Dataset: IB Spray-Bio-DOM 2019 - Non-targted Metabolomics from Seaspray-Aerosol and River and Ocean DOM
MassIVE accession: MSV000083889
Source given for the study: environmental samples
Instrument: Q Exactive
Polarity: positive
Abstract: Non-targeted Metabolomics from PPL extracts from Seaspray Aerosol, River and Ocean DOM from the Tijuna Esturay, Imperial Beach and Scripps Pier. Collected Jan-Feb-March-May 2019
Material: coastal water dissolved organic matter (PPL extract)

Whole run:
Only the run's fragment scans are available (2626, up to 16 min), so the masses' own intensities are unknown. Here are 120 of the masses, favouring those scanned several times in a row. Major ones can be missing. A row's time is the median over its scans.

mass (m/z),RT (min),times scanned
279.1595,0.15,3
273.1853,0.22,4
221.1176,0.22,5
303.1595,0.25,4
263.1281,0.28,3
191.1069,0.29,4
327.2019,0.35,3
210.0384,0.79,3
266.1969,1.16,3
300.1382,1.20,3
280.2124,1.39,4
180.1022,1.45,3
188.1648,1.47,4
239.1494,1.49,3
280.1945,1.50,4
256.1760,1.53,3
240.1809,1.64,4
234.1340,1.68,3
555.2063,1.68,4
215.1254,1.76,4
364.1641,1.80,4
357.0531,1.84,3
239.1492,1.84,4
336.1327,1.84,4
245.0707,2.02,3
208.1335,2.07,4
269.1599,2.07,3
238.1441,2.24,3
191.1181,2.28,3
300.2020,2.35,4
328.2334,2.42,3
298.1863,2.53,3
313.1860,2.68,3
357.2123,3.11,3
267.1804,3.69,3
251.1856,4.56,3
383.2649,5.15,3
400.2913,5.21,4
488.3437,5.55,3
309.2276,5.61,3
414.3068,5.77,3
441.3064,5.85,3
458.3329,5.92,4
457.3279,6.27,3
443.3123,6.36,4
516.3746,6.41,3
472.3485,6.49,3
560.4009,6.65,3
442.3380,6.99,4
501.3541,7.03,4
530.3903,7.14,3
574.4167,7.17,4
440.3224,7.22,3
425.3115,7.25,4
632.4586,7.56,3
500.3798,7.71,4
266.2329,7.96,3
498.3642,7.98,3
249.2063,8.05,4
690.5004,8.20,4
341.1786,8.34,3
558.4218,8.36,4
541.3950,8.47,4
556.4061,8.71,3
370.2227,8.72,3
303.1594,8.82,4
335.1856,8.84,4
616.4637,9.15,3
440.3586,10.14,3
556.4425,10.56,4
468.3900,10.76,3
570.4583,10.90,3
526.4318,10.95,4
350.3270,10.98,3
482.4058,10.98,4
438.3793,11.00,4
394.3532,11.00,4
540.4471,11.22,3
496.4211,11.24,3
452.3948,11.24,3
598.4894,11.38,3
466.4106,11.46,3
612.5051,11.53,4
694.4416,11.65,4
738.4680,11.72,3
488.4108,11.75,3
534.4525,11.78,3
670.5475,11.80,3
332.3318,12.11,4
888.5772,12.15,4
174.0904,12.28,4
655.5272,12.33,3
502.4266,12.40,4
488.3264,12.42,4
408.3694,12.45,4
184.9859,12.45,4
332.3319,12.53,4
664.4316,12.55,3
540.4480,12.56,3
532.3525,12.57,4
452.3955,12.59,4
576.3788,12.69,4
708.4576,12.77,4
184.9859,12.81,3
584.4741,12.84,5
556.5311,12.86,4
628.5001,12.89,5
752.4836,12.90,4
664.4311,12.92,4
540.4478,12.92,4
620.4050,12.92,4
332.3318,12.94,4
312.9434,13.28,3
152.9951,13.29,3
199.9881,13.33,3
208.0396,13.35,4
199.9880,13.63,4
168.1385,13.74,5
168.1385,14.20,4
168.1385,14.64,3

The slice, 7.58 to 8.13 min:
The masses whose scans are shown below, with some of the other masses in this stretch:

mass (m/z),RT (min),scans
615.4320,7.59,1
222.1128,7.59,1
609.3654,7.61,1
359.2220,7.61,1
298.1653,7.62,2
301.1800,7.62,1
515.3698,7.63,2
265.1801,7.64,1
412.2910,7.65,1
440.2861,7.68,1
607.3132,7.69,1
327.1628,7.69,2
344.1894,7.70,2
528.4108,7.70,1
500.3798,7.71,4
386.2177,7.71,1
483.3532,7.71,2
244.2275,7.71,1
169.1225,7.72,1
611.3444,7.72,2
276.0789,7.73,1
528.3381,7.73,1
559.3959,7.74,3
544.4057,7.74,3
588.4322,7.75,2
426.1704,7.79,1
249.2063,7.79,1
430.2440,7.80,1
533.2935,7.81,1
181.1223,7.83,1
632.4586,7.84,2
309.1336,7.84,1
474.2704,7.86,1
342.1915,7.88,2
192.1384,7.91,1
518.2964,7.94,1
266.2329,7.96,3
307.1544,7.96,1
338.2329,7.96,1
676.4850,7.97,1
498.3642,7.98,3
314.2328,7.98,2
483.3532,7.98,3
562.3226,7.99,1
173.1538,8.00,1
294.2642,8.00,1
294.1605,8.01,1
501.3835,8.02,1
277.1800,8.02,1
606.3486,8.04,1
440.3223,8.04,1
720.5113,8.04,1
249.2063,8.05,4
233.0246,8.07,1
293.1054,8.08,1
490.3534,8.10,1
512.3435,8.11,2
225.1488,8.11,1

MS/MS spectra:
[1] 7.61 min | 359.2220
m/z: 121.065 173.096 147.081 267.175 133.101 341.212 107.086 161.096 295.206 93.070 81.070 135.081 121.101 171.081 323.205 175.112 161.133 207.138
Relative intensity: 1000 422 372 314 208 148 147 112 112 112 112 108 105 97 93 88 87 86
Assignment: Assigned ions: 173.096 C12H13O+, 121.065 C8H9O+. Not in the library, but it fragments like testolactone (CC12CCC3C(CC=C4CC(=O)C=CC43C)C1CCC(=O)O2) offset by +58.0419 = +C3H6O. (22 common, 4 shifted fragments) Ion C22H31O4+, neutral C22H30O4. Treat the relationship as a lead only.

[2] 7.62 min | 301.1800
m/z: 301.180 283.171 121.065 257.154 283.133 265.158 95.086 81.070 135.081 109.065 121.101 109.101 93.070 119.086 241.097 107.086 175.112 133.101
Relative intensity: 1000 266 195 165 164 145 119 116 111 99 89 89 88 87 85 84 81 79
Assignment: Composition C19H25O3+; not identified further. Possibly formed in the source. (p = 0.94)

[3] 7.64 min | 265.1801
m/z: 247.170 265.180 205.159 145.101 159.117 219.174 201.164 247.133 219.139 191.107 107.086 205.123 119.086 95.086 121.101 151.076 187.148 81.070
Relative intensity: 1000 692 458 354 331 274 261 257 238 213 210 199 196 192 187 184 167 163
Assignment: Assigned product ions: 247.170 C16H23O2+, 205.159 C14H21O+, 145.101 C11H13+. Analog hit: parthenolide | C=C1C(=O)OC2C1CCC(C)=CCCC1(C)OC21 | [M+H]+ | delta +16.0313 | +CH4. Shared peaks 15, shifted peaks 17. That gives C16H24O3 ([M+H]+). The scaffold is a hypothesis.

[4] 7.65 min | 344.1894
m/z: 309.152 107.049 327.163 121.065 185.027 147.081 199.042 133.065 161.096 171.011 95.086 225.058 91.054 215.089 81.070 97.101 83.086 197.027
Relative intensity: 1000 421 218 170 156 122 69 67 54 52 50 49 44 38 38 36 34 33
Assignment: Fragments: 309.152 C17H25O3S+, 107.049 C7H7O+. Ion formula probably C17H30NO4S+. (p = 0.88)

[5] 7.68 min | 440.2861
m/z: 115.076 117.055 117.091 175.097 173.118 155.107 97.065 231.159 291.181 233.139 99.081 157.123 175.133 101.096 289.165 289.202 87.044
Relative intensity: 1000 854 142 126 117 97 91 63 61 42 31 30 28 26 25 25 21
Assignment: Peaks explained: 117.055 C5H9O3+, 115.076 C6H11O2+. Ion C20H42NO9+, likely [M+NH4]+ of C20H38O9; structure open. (p = 0.95)

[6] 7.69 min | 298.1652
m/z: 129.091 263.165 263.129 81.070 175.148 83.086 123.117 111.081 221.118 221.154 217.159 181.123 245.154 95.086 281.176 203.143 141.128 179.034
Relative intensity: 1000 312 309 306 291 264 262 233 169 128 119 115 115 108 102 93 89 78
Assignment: Assigned ions: 263.129 C15H19O4+, 129.091 C7H13O2+. Ion C15H24NO5+, likely [M+NH4]+ of C15H20O5; structure open. (p = 0.95)

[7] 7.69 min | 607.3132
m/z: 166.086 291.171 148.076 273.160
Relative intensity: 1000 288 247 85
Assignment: Fragment formulas: 291.171 C16H23N2O3+, 166.086 C9H12NO2+. Composition C33H43N4O7+; not identified further. (p = 0.97) Likely class: Tetrapyrroles and derivatives.

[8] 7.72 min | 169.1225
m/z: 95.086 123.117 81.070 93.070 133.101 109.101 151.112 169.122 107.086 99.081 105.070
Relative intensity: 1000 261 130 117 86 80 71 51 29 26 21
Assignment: Assigned product ions: 123.117 C9H15+, 95.086 C7H11+, 93.070 C7H9+, 81.070 C6H9+. Ion C10H17O2+, likely [M+H]+ of C10H16O2; structure open. (p = 0.99).
Candidates for C10H16O2 [M+H]+, with the chance of each:
- 3,6-dimethyl-octahydro-1-benzofuran-2-one, CC1CCC2C(C1)OC(=O)C2C 0.25
- Iridomyrmecin, CC1CCC2C(C)C(=O)OCC12 0.13
- 2-[(1R)-4-methylcyclohex-3-en-1-yl]propanoic acid, CC1=CCC(C(C)C(=O)O)CC1 0.03
- CC(C)=CCC1CC(C)C(=O)O1 (in silico) 0.03
- something else 0.56

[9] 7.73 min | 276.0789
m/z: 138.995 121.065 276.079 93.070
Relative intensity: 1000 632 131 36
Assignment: Composition C15H15ClNO2+; not identified further. (p = 1.00) Likely class: Benzene and substituted derivatives.

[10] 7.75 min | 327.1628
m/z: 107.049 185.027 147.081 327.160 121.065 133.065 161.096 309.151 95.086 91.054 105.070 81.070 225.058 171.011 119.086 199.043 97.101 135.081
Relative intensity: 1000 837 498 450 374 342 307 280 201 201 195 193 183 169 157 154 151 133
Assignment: Fragments: 185.027 C8H9O3S+, 161.096 C11H13O+, 147.081 C10H11O+, 133.065 C9H9O+, 121.065 C8H9O+, 107.049 C7H7O+. Ion formula probably C17H27O4S+. (p = 0.76)

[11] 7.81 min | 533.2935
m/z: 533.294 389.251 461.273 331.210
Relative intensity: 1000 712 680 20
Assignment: Fragment formulas: 461.273 C21H42NaO9+, 389.251 C18H38NaO7+. Ion C24H46NaO11+, likely [M+Na]+ of C24H46O11; structure open. (p = 0.75)

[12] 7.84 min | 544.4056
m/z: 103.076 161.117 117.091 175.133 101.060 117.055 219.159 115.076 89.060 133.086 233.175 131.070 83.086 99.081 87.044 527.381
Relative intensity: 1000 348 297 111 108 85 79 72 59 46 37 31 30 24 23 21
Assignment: Fragment formulas: 161.117 C8H17O3+, 103.076 C5H11O2+. Ion C26H58NO10+, likely [M+NH4]+ of C26H54O10; structure open. (p = 0.95).
Candidates for C26H54O10 [M+NH4]+, with the chance of each:
- CC(O)COC(C)COC(C)COC(C)COC(C)COC(C)COC(C)COC(C)COCCO (in silico) 0.13
- CC(CO)OCC(C)OCC(C)OCC(C)OCC(C)OCC(C)OCC(C)OCC(C)OCCO (in silico) 0.08
- something else 0.79

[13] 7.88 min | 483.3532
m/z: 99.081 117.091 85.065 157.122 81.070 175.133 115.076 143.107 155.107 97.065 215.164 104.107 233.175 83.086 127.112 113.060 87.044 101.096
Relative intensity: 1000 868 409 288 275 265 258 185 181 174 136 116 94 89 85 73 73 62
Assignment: Ion C24H51O9+, likely [M+H]+ of C24H50O9; structure open. (p = 0.94). Likely class: Organooxygen compounds.
Candidates for C24H50O9 [M+H]+, with the chance of each:
- PPG (8), CC(O)COC(C)COC(C)COC(C)COC(C)COC(C)COC(C)COC(C)CO 0.10
- OCCCOCCCOCCCOCCCOCCCOCCCOCCCOCCCO 0.04
- something else 0.86

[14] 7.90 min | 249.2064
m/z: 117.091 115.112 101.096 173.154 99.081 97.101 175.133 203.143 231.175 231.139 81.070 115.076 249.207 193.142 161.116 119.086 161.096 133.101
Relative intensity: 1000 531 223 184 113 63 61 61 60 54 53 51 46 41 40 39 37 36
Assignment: Fragments: 117.091 C6H13O2+, 115.112 C7H15O+. Ion C13H29O4+, likely [M+H]+ of C13H28O4; structure open. (p = 0.98) Likely class: Organooxygen compounds.

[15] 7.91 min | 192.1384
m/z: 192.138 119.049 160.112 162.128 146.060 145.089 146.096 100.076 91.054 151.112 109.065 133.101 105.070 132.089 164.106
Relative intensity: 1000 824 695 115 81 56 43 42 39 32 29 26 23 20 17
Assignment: Assigned ions: 160.112 C11H14N+, 119.049 C8H7O+. Composition C12H18NO+; not identified further. (p = 1.00)

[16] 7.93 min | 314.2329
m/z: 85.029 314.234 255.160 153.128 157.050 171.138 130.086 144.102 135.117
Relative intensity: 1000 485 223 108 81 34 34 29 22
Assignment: Fragments: 255.160 C14H23O4+, 157.050 C7H9O4+, 153.128 C10H17O+, 85.029 C4H5O2+. Lipid: CAR 10:1 (C17H31NO4, [M+H]+).

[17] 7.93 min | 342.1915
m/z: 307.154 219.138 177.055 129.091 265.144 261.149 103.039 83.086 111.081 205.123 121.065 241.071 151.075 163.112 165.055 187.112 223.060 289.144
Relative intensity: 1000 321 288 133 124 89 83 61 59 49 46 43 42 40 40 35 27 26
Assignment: Peaks explained: 307.154 C17H23O5+, 219.138 C14H19O2+, 177.055 C10H9O3+, 129.091 C7H13O2+. Composition C17H28NO6+; not identified further. (p = 0.99)

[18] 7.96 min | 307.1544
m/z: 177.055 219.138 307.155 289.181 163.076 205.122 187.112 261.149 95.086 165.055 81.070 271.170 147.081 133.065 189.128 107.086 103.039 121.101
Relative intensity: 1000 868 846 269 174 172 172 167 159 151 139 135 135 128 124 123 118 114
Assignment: Fragment formulas: 261.149 C16H21O3+, 219.138 C14H19O2+, 205.122 C13H17O2+, 187.112 C13H15O+, 177.055 C10H9O3+, 163.076 C10H11O2+. Composition C17H23O5+; not identified further. (p = 1.00)

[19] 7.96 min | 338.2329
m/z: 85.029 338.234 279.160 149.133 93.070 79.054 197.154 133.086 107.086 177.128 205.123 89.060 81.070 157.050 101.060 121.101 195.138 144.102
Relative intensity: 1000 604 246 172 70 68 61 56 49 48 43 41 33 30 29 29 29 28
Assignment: Peaks explained: 279.160 C16H23O4+, 197.154 C12H21O2+, 149.133 C11H17+, 93.070 C7H9+, 85.029 C4H5O2+, 79.054 C6H7+. Lipid: CAR 12:3 (C19H31NO4, [M+H]+).

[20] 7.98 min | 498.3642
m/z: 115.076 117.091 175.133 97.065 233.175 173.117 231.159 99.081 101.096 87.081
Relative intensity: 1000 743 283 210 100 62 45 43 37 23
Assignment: Assigned product ions: 175.133 C9H19O3+, 117.091 C6H13O2+, 115.076 C6H11O2+, 97.065 C6H9O+. Ion C24H52NO9+, likely [M+NH4]+ of C24H48O9; structure open. (p = 0.92)

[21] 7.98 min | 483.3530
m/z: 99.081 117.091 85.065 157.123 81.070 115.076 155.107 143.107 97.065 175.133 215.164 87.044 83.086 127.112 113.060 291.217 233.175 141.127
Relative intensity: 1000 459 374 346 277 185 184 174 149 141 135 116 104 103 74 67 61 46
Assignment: Ion C24H51O9+, likely [M+H]+ of C24H50O9; structure open. (p = 0.94). Likely class: Organooxygen compounds.
Candidates for C24H50O9 [M+H]+, with the chance of each:
- PPG (8), CC(O)COC(C)COC(C)COC(C)COC(C)COC(C)COC(C)COC(C)CO 0.10
- OCCCOCCCOCCCOCCCOCCCOCCCOCCCOCCCO 0.04
- something else 0.86

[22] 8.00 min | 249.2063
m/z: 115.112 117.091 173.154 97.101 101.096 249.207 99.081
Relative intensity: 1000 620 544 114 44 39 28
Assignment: Fragment formulas: 173.154 C10H21O2+, 117.091 C6H13O2+, 115.112 C7H15O+, 101.096 C6H13O+, 97.101 C7H13+. Composition C13H29O4+; not identified further. (p = 1.00) Likely class: Organooxygen compounds.

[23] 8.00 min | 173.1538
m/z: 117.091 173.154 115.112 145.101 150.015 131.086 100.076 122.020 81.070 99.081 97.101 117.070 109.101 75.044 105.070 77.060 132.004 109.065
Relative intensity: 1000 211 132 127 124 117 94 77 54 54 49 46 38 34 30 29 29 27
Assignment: Fragment formulas: 117.091 C6H13O2+, 115.112 C7H15O+, 99.081 C6H11O+, 81.070 C6H9+. Ion C10H21O2+, likely [M+H]+ of C10H20O2; structure open. (p = 0.94)

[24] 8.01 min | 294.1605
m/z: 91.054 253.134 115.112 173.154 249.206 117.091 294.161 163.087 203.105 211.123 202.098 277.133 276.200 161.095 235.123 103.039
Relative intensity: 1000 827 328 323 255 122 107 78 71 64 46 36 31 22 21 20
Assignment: Fragments: 253.134 C16H17N2O+, 211.123 C14H15N2+, 163.087 C9H11N2O+, 91.054 C7H7+. Composition C18H20N3O+; not identified further. (p = 1.00)

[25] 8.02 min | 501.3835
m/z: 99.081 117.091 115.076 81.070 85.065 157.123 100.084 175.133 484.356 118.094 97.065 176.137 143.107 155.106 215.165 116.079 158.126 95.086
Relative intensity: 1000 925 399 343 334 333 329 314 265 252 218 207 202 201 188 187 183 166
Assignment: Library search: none. Ranked ion formulas (unconfirmed): C26H53N4O3S+, score 0.42. Losses from the precursor: NH3 to 484.356. Low-mass fragments fit 117.091 C6H13O2+, 115.076 C6H11O2+, 99.081 C6H11O+, 85.065 C5H9O+, 81.070 C6H9+.

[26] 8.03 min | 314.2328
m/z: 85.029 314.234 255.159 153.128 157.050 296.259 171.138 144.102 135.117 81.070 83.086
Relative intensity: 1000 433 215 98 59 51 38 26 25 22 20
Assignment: Assigned ions: 255.159 C14H23O4+, 157.050 C7H9O4+, 153.128 C10H17O+, 85.029 C4H5O2+. [M+H]+ of CAR 10:1, C17H31NO4 (rule-based lipid annotation).

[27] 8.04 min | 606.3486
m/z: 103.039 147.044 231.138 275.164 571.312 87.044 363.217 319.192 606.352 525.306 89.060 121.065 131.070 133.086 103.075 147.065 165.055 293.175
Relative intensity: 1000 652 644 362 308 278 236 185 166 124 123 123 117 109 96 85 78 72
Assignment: Assigned ions: 571.312 C29H47O11+, 275.164 C17H23O3+, 231.138 C15H19O2+, 147.044 C9H7O2+, 103.039 C4H7O3+, 87.044 C4H7O2+. Ion C29H52NO12+, likely [M+NH4]+ of C29H48O12; structure open. (p = 0.95)

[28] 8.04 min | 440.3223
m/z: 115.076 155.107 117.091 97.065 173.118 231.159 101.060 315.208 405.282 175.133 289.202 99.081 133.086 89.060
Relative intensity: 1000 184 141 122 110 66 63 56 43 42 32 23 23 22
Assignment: Peaks explained: 231.159 C12H23O4+, 173.118 C9H17O3+, 155.107 C9H15O2+, 117.091 C6H13O2+, 115.076 C6H11O2+, 97.065 C6H9O+. Ion C21H46NO8+, likely [M+NH4]+ of C21H42O8; structure open. (p = 0.95)

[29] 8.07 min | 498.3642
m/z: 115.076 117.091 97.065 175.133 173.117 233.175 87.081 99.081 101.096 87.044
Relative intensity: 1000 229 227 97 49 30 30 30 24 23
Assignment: Assigned ions: 175.133 C9H19O3+, 117.091 C6H13O2+, 115.076 C6H11O2+, 97.065 C6H9O+. Ion C24H52NO9+, likely [M+NH4]+ of C24H48O9; structure open. (p = 0.92)

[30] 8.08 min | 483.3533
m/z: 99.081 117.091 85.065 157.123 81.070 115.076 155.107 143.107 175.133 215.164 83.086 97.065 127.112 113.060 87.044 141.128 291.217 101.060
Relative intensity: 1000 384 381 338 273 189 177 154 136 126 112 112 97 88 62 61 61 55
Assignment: Peaks explained: 157.123 C9H17O2+, 117.091 C6H13O2+, 115.076 C6H11O2+, 99.081 C6H11O+, 85.065 C5H9O+, 81.070 C6H9+. Ion C24H51O9+, likely [M+H]+ of C24H50O9; structure open. (p = 0.94). Likely class: Organooxygen compounds.
Candidates for C24H50O9 [M+H]+, with the chance of each:
- PPG (8), CC(O)COC(C)COC(C)COC(C)COC(C)COC(C)COC(C)COC(C)CO 0.10
- OCCCOCCCOCCCOCCCOCCCOCCCOCCCOCCCO 0.04
- something else 0.86

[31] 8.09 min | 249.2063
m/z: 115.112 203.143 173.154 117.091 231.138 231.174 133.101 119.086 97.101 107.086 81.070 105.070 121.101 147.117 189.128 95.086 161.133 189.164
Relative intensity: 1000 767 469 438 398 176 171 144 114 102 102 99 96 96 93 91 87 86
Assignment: Ion C13H29O4+, likely [M+H]+ of C13H28O4; structure open. (p = 0.96) Likely class: Organooxygen compounds.

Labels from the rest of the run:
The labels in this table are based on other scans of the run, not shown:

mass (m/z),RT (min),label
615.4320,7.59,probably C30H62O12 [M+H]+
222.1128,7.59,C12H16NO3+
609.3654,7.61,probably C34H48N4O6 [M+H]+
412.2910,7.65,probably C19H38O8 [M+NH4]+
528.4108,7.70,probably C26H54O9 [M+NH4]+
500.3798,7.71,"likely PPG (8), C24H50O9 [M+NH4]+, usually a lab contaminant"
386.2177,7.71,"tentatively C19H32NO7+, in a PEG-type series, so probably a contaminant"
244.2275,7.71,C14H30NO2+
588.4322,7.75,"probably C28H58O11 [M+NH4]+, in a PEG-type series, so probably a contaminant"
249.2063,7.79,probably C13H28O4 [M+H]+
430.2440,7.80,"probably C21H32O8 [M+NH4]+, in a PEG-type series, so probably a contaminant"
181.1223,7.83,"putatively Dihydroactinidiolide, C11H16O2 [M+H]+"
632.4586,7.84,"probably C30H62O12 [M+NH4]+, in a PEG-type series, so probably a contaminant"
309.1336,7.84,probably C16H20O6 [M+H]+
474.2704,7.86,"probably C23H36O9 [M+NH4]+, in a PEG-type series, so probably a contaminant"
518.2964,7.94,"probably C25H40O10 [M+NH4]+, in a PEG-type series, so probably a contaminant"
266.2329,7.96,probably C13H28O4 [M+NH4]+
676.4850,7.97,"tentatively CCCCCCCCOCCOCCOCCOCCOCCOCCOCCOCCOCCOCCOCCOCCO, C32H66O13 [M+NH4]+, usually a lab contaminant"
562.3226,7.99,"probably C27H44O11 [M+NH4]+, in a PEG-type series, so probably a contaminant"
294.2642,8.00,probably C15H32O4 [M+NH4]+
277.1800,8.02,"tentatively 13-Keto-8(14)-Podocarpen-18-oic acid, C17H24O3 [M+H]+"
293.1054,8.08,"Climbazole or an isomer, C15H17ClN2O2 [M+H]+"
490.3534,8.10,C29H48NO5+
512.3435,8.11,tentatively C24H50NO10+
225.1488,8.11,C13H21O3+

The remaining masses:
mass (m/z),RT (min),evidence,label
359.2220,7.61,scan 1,C22H31O4+
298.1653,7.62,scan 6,"probably C15H20O5 [M+NH4]+, in a PEG-type series, so probably a contaminant"
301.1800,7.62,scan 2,probably C19H25O3+
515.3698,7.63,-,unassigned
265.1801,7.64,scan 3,probably C16H24O3 [M+H]+
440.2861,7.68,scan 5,probably C20H38O9 [M+NH4]+
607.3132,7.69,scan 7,C33H43N4O7+
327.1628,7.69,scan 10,tentatively C17H27O4S+
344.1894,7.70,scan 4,tentatively C17H30NO4S+
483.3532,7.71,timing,"probably [M+H]+ of the molecule that gives 500.3798 (likely PPG (8)), usually a lab contaminant"
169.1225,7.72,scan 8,probably C10H16O2 [M+H]+
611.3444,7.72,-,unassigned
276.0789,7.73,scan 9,C15H15ClNO2+
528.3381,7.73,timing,probably [M+NH4]+ of the molecule that gives 533.2935 (C24H46O11)
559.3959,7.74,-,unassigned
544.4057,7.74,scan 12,"probably C26H54O10 [M+NH4]+, in a PEG-type series, so probably a contaminant"
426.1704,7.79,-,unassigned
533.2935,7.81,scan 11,probably C24H46O11 [M+Na]+
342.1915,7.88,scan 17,"C17H28NO6+, in a PEG-type series, so probably a contaminant"
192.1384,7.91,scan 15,C12H18NO+
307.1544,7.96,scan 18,C17H23O5+
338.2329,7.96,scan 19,"CAR 12:3, C19H31NO4 [M+H]+"
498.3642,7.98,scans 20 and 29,probably C24H48O9 [M+NH4]+
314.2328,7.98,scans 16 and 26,"CAR 10:1, C17H31NO4 [M+H]+"
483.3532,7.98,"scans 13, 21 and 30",probably C24H50O9 [M+H]+
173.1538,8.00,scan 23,probably C10H20O2 [M+H]+
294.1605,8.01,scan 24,C18H20N3O+
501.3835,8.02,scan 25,unassigned
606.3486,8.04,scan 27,probably C29H48O12 [M+NH4]+
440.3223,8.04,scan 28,probably C21H42O8 [M+NH4]+
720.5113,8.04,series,"probably a PEG-type polymer or detergent, one of a series 44.026 Da apart in neutral mass"
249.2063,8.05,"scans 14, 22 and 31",probably C13H28O4 [M+H]+
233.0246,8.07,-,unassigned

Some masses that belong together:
- At 7.71 min, 2 masses probably come from one molecule, likely PPG (8) (C24H50O9), usually a lab contaminant: 500.3798 [M+NH4]+ and 483.3532 [M+H]+.
- At 7.81 min, 2 masses probably come from one molecule, C24H46O11: 533.2935 [M+Na]+ and 528.3381 [M+NH4]+.